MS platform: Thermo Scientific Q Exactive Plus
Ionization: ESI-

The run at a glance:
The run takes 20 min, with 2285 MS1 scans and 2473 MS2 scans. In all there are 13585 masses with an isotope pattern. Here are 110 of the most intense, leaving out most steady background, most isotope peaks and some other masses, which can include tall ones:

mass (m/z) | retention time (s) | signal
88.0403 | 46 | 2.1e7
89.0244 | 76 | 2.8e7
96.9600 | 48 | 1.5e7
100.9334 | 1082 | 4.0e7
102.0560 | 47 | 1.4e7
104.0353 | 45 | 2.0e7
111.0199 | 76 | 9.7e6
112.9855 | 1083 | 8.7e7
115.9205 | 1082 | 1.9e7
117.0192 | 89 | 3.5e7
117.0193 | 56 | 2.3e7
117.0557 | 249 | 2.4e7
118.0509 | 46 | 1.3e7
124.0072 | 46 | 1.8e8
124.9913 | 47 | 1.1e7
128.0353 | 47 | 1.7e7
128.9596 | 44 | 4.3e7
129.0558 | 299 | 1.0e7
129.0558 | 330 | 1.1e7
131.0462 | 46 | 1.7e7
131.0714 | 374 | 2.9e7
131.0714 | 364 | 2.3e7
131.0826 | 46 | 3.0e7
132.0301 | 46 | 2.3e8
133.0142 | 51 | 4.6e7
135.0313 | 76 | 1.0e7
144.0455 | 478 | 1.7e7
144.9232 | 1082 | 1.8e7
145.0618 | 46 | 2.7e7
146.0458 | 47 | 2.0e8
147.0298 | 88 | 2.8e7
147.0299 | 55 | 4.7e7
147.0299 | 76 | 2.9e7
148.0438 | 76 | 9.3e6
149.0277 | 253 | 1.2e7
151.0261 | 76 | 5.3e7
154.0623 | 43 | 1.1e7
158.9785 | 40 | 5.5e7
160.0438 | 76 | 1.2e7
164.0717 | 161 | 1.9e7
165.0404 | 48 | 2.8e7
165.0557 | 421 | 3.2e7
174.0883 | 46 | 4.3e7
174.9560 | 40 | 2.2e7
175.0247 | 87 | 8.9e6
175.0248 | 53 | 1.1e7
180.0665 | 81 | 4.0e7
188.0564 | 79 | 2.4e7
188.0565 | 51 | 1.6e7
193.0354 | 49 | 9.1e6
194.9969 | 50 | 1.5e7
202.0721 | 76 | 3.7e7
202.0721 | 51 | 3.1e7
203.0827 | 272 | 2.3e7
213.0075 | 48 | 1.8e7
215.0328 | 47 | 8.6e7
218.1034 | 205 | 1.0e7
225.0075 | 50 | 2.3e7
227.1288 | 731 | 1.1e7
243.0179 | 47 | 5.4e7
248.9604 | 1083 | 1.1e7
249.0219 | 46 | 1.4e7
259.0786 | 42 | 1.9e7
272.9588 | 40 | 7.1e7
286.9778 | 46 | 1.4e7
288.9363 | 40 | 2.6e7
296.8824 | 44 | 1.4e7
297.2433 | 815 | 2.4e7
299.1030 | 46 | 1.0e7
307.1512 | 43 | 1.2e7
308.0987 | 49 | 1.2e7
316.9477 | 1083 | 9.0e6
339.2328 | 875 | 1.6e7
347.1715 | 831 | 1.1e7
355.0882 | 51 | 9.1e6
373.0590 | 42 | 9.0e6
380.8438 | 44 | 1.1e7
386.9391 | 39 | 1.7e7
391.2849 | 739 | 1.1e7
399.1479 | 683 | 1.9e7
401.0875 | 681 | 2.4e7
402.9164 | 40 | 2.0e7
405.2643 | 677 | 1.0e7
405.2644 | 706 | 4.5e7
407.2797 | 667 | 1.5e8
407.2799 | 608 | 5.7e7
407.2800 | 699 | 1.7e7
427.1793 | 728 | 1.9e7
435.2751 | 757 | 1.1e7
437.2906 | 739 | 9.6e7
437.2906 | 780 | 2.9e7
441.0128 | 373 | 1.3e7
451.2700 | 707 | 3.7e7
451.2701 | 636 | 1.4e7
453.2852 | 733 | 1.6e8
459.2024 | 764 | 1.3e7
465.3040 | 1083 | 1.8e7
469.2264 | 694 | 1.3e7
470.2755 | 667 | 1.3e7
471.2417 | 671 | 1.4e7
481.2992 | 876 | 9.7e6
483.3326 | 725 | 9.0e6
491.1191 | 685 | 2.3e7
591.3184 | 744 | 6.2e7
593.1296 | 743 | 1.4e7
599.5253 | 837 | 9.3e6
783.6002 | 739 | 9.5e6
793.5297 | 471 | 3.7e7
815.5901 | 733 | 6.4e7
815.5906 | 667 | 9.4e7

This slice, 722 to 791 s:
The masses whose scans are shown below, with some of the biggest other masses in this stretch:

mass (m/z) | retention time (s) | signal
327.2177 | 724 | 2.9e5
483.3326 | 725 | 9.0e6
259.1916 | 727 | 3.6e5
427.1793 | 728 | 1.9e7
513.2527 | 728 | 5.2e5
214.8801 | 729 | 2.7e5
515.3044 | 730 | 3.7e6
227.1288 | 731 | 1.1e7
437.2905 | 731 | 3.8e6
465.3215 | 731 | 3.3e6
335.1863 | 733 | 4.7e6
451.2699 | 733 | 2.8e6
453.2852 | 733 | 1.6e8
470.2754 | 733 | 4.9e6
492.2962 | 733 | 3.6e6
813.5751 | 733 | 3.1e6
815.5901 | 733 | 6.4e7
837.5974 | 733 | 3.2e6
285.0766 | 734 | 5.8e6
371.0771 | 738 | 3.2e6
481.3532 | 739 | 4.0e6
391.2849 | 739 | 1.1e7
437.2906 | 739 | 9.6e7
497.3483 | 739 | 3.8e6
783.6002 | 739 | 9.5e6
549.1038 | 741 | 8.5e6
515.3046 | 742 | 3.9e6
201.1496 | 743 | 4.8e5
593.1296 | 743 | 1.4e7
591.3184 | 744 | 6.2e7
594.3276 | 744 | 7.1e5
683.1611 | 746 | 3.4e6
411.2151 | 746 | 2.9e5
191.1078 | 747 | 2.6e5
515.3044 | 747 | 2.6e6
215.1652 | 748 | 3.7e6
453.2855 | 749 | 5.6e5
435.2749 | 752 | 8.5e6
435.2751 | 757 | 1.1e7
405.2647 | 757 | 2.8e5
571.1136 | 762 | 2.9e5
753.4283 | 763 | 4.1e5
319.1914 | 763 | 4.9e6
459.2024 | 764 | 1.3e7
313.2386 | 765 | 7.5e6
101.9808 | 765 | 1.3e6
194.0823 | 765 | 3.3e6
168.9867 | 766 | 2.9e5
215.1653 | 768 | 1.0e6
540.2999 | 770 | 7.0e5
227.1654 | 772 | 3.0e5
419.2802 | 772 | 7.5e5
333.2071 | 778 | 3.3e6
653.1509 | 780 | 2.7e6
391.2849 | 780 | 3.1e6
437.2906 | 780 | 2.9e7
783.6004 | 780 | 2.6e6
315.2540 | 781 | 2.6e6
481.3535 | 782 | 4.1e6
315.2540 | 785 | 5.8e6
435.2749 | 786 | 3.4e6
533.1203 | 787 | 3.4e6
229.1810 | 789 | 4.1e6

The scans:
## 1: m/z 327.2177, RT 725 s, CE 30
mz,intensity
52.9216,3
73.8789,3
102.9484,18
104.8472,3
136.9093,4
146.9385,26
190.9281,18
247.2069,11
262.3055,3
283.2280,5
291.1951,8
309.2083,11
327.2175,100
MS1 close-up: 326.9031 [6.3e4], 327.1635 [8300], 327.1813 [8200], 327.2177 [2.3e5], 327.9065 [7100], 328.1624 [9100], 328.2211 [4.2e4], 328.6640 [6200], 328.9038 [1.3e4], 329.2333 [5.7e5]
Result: C18H31O5-; most likely C18H32O5 as [M-H]-. No structure assigned.

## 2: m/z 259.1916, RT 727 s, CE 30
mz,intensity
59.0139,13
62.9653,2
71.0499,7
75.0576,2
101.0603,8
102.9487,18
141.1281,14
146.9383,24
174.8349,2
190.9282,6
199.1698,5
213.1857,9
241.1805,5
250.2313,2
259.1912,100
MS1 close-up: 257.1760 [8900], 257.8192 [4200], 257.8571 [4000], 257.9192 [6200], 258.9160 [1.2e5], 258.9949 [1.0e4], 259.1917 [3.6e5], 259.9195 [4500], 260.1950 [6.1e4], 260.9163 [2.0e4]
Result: The ion is C14H27O4-. Class: Fatty Acyls.
Assigned peaks:
m/z 59.0139 C2H3O2-
m/z 71.0499 C4H7O-
m/z 101.0603 C5H9O2-
m/z 141.1281 C9H17O-
m/z 199.1698 C12H23O2-
m/z 213.1857 C13H25O2-
m/z 241.1805 C14H25O3-
m/z 259.1912 C14H27O4- precursor

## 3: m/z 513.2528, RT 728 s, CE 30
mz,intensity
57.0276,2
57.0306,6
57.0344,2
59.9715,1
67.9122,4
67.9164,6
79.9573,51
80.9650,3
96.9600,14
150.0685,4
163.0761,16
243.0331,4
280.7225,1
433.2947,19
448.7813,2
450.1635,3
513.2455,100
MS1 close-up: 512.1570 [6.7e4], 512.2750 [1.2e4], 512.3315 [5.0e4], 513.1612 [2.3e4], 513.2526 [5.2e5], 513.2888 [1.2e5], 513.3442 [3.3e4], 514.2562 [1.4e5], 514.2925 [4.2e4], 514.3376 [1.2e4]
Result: Losses from the precursor: SO3 to 433.2947. Candidate ion formulas, none certain: C26H41O8S-, score 0.89. If right, neutral C26H42O8S, [M-H]-. Assuming C26H41O8S-: fragments: 433.2947 C26H41O5-, 243.0331 C10H11O5S-, 163.0761 C10H11O2-, 96.9600 HO4S-, 80.9650 HO3S-. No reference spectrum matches.

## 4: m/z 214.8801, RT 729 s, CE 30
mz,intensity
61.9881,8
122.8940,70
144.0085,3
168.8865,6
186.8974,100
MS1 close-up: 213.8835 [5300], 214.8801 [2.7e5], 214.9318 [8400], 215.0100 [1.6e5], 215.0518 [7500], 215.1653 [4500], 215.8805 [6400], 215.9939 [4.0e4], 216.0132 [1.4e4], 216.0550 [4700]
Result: Reads as inorganic or metal-containing ion.

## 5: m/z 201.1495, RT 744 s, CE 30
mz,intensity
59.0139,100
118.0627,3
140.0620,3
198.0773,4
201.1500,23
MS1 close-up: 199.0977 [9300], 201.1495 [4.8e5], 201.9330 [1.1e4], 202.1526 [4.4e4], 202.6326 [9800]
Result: C11H21O3-; most likely C11H22O3 as [M-H]-. No structure assigned.
Assigned peaks:
m/z 59.0139 C2H3O2-
m/z 201.1500 C11H21O3- precursor
Possible structures for C11H22O3 [M-H]- (probability):
3S-hydroxy-undecanoic acid, CCCCCCCCC(O)CC(=O)O (26%)
none of these (74%)

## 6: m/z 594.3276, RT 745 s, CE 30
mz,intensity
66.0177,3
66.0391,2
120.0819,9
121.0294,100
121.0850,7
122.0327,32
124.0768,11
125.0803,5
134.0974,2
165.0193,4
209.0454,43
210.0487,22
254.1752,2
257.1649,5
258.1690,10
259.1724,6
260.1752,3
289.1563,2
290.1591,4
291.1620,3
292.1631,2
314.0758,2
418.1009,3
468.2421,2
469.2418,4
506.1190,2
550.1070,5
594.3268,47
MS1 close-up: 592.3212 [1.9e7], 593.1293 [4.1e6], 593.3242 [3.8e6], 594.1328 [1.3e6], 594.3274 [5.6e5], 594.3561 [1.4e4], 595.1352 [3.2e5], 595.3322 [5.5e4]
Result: No formula scored well. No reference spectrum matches. The spectrum may be mixed.

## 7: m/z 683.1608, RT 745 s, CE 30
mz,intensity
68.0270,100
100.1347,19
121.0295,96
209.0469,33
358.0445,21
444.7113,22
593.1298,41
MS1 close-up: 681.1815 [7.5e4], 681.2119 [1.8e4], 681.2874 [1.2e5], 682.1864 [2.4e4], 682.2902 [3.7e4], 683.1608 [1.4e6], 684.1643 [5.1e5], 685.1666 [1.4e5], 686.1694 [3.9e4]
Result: Ion formula probably C33H31O16-. This scan alone may not settle the call.
Assigned peaks:
m/z 121.0295 C7H5O2-
m/z 593.1298 C30H25O13-
Possible structures for C32H30O14 [M+HCOO]- (probability):
O=C(OCCO)c1ccc(C(=O)OCCOC(=O)c2ccc(C(=O)OCCOC(=O)c3ccc(C(=O)OCCO)cc3)cc2)cc1 (21%)
none of these (79%)

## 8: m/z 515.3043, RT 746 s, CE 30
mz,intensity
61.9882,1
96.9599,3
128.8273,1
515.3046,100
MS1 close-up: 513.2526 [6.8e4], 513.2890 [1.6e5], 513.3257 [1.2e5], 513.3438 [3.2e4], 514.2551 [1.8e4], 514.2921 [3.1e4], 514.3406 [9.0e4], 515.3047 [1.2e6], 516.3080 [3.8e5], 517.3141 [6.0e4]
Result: The ion is C27H47O7S-. Class: Steroids and steroid derivatives.
Assigned peaks:
m/z 96.9599 HO4S-
m/z 515.3046 C27H47O7S- precursor

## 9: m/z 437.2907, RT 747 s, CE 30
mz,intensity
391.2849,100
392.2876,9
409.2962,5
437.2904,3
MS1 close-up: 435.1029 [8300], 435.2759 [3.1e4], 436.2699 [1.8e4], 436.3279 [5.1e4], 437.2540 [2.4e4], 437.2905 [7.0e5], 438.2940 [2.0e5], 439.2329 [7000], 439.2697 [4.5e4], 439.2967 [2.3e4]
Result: The ion is C25H41O6-. Class: Steroids and steroid derivatives.
Assigned peaks:
m/z 391.2849 C24H39O4-
m/z 409.2962 C24H41O5-
m/z 437.2904 C25H41O6- precursor

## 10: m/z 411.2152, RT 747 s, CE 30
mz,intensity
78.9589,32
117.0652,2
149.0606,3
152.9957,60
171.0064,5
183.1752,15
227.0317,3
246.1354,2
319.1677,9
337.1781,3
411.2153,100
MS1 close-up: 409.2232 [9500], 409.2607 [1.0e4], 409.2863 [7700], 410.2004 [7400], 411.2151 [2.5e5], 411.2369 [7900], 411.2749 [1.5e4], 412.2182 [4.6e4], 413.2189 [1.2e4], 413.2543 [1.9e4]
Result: A weak lead: LPG O-12:1, C18H37O8P, [M-H]-.
Assigned peaks:
m/z 78.9589 O3P-
m/z 149.0606 C9H9O2-
m/z 152.9957 C3H6O5P-
m/z 171.0064 C3H8O6P-
m/z 183.1752 C12H23O-
m/z 227.0317 C6H12O7P-
m/z 319.1677 C15H28O5P-
m/z 337.1781 C15H30O6P-
m/z 411.2153 C18H36O8P- precursor

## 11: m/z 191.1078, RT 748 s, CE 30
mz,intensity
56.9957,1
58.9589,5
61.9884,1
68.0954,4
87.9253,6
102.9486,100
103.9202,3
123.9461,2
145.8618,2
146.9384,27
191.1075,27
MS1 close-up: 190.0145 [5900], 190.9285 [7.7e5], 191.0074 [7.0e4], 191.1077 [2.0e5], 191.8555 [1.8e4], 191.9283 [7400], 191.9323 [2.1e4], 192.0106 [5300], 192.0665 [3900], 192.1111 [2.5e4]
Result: Ion formula probably C12H15O2-. Some main peaks are unassigned, so the spectrum may be mixed. The spectrum may be mixed.

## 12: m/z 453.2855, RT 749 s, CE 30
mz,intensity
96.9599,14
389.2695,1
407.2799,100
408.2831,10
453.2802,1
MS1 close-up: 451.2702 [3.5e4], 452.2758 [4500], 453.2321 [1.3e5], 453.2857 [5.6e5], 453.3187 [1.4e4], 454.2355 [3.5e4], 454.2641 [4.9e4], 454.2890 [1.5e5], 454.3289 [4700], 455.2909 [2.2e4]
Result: The ion is C25H41O7-. Class: Steroids and steroid derivatives.
Assigned peaks:
m/z 407.2799 C24H39O5-
m/z 453.2802 C25H41O7- precursor

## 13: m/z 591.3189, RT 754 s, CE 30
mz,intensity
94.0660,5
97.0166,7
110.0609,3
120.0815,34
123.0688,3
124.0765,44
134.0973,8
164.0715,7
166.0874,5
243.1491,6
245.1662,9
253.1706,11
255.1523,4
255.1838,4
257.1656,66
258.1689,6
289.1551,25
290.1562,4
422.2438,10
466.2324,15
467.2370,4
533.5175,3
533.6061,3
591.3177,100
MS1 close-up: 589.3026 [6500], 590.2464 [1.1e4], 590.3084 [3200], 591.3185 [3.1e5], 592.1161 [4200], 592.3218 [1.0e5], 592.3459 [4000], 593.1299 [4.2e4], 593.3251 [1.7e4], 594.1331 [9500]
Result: The ion is C33H43N4O6-. Class: Tetrapyrroles and derivatives.
Assigned peaks:
m/z 94.0660 C6H8N-
m/z 97.0166 C4H3NO2-•
m/z 110.0609 C6H8NO-
m/z 120.0815 C8H10N-
m/z 124.0765 C7H10NO-
m/z 134.0973 C9H12N-
m/z 164.0715 C9H10NO2-
m/z 166.0874 C9H12NO2-
m/z 243.1491 C15H19N2O-
m/z 245.1662 C15H21N2O-
m/z 253.1706 C17H21N2-
m/z 257.1656 C16H21N2O-
m/z 289.1551 C16H21N2O3-
m/z 422.2438 C25H32N3O3-
m/z 591.3177 C33H43N4O6- precursor

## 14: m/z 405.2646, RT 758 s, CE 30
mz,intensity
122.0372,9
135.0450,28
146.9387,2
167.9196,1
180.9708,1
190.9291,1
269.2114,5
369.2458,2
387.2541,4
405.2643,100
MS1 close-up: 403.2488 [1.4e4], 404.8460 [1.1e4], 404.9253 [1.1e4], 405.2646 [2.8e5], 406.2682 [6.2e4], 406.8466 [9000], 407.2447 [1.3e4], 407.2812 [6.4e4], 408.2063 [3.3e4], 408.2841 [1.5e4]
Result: The ion is C24H37O5-.
Assigned peaks:
m/z 122.0372 C7H6O2-•
m/z 135.0450 C8H7O2-
m/z 269.2114 C16H29O3-
m/z 387.2541 C24H35O4-
m/z 405.2643 C24H37O5- precursor

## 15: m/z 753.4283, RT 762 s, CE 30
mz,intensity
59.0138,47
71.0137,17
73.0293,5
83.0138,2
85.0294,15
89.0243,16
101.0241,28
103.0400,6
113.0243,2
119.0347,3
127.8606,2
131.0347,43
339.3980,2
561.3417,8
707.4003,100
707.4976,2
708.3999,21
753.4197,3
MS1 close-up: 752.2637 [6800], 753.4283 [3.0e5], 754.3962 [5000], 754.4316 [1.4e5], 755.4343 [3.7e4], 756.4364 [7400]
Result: No formula scored well. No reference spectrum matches.

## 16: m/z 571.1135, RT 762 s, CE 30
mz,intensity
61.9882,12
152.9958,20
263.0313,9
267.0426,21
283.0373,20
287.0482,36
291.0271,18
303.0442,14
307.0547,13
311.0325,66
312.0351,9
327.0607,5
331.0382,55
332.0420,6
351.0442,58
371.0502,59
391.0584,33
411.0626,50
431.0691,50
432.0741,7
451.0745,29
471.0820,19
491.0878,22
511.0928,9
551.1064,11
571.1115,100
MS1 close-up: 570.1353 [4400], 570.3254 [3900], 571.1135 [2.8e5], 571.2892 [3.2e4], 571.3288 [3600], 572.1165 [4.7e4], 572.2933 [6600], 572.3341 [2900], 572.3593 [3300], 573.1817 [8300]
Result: Losses from the precursor: HF to 551.1064, C2H4O2 to 511.0928. No formula scored well. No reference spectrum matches.

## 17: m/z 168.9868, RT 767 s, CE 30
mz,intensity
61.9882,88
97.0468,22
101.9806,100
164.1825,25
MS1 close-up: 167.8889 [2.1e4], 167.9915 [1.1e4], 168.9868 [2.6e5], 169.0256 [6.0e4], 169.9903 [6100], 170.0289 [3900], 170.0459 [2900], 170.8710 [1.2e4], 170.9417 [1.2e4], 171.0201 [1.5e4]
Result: Reads as inorganic or metal-containing ion. This scan alone may not settle the call.

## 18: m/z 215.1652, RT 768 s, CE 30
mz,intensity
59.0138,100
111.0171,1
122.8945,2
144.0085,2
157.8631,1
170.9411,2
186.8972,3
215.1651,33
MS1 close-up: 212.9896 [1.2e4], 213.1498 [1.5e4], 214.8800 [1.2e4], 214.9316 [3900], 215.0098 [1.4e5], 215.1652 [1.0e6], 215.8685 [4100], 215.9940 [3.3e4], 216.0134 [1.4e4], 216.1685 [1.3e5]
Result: The ion is C12H23O3-.
Assigned peaks:
m/z 59.0138 C2H3O2-
m/z 215.1651 C12H23O3- precursor

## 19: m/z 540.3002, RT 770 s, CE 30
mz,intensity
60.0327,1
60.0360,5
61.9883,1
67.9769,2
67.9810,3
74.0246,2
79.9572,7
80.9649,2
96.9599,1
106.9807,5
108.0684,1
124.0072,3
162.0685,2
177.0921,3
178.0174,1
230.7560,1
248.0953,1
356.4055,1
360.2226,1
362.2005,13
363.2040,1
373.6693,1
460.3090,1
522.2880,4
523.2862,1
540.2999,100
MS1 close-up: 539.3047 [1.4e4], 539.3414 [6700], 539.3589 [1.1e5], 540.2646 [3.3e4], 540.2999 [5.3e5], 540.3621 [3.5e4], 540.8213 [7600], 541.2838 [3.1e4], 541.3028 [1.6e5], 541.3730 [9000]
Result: The ion is C28H46NO7S-.
Assigned peaks:
m/z 74.0246 C2H4NO2-
m/z 80.9649 HO3S-
m/z 96.9599 HO4S-
m/z 106.9807 C2H3O3S-
m/z 124.0072 C2H6NO3S-
m/z 162.0685 C10H10O2-•
m/z 177.0921 C11H13O2-
m/z 178.0174 C5H8NO4S-
m/z 248.0953 C10H18NO4S-
m/z 362.2005 C17H32NO5S-
m/z 522.2880 C28H44NO6S-
m/z 540.2999 C28H46NO7S- precursor

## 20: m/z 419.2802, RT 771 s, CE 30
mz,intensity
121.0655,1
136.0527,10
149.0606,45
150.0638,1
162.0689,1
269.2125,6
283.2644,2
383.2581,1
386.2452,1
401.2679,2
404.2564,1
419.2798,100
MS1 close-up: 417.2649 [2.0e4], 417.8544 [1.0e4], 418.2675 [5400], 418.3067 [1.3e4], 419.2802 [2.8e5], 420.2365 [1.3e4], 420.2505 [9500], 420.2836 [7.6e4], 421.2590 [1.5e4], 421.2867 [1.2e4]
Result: C25H39O5-; most likely C25H40O5 as [M-H]-. No structure assigned. Class: Prenol lipids.
Assigned peaks:
m/z 136.0527 C8H8O2-•
m/z 149.0606 C9H9O2-
m/z 269.2125 C16H29O3-
m/z 283.2644 C18H35O2-
m/z 401.2679 C25H37O4-
m/z 419.2798 C25H39O5- precursor

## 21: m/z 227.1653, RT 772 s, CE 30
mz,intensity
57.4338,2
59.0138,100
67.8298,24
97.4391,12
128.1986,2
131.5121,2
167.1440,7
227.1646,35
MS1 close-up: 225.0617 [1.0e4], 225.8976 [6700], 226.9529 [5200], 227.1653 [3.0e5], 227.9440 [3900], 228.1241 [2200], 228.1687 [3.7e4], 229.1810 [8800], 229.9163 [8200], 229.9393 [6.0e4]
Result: C13H23O3-; most likely C13H24O3 as [M-H]-. No structure assigned.
Assigned peaks:
m/z 59.0138 C2H3O2-
m/z 167.1440 C11H19O-
m/z 227.1646 C13H23O3- precursor

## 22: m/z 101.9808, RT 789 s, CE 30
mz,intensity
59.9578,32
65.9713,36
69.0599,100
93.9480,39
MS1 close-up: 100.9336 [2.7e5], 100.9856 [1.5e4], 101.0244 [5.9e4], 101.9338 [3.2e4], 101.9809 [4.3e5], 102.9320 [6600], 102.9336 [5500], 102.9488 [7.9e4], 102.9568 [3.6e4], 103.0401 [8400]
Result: Reads as inorganic or metal-containing ion.

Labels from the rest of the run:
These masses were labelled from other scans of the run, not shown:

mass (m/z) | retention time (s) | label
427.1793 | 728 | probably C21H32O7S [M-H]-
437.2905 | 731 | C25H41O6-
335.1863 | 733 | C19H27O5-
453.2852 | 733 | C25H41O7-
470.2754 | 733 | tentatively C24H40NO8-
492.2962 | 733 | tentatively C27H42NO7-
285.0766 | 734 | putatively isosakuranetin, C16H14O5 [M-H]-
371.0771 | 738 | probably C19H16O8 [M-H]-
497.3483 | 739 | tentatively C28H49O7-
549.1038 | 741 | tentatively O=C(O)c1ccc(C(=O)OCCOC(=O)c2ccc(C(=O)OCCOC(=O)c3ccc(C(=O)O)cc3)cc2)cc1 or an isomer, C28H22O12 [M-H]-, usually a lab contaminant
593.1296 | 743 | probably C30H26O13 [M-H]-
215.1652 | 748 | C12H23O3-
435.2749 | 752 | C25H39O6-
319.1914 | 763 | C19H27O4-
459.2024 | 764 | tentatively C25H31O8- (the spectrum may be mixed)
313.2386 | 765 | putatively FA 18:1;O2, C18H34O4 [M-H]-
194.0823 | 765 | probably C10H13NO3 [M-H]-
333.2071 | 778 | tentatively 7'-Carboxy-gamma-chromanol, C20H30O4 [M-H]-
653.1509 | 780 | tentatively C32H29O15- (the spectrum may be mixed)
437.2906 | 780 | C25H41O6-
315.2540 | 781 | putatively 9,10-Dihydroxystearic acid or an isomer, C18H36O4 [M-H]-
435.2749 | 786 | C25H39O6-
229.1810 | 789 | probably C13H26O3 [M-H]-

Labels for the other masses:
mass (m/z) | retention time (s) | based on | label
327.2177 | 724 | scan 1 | probably C18H32O5 [M-H]-
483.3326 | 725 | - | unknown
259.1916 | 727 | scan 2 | C14H27O4-
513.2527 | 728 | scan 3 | unknown
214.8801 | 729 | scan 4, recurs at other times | probably an inorganic or metal-containing ion (perhaps background, or a peak's tail)
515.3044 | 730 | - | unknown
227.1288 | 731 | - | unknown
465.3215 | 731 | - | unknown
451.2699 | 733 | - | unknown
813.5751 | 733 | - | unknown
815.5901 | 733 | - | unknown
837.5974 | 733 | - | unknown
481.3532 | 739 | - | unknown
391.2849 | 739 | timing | probably an in-source fragment of the molecule that gives 437.2906 (C25H41O6-)
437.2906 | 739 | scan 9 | C25H41O6-
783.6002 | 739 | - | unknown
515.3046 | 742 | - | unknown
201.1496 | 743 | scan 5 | probably C11H22O3 [M-H]-
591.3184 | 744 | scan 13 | C33H43N4O6-
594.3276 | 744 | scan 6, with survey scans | probably an isotope peak of 591.3184
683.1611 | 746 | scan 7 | tentatively C33H31O16-
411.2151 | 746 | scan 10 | tentatively LPG O-12:1, C18H37O8P [M-H]-
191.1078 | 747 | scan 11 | tentatively C12H15O2- (the spectrum may be mixed)
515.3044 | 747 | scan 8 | C27H47O7S-
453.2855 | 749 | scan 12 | C25H41O7-
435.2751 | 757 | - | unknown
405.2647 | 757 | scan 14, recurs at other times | C24H37O5- (perhaps background, or a peak's tail)
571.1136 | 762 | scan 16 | unknown
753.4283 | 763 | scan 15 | unknown
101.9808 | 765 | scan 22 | probably an inorganic or metal-containing ion
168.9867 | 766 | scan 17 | probably an inorganic or metal-containing ion
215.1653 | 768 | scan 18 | C12H23O3-
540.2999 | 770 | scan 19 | C28H46NO7S-
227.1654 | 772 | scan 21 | probably C13H24O3 [M-H]-
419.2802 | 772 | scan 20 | probably C25H40O5 [M-H]-
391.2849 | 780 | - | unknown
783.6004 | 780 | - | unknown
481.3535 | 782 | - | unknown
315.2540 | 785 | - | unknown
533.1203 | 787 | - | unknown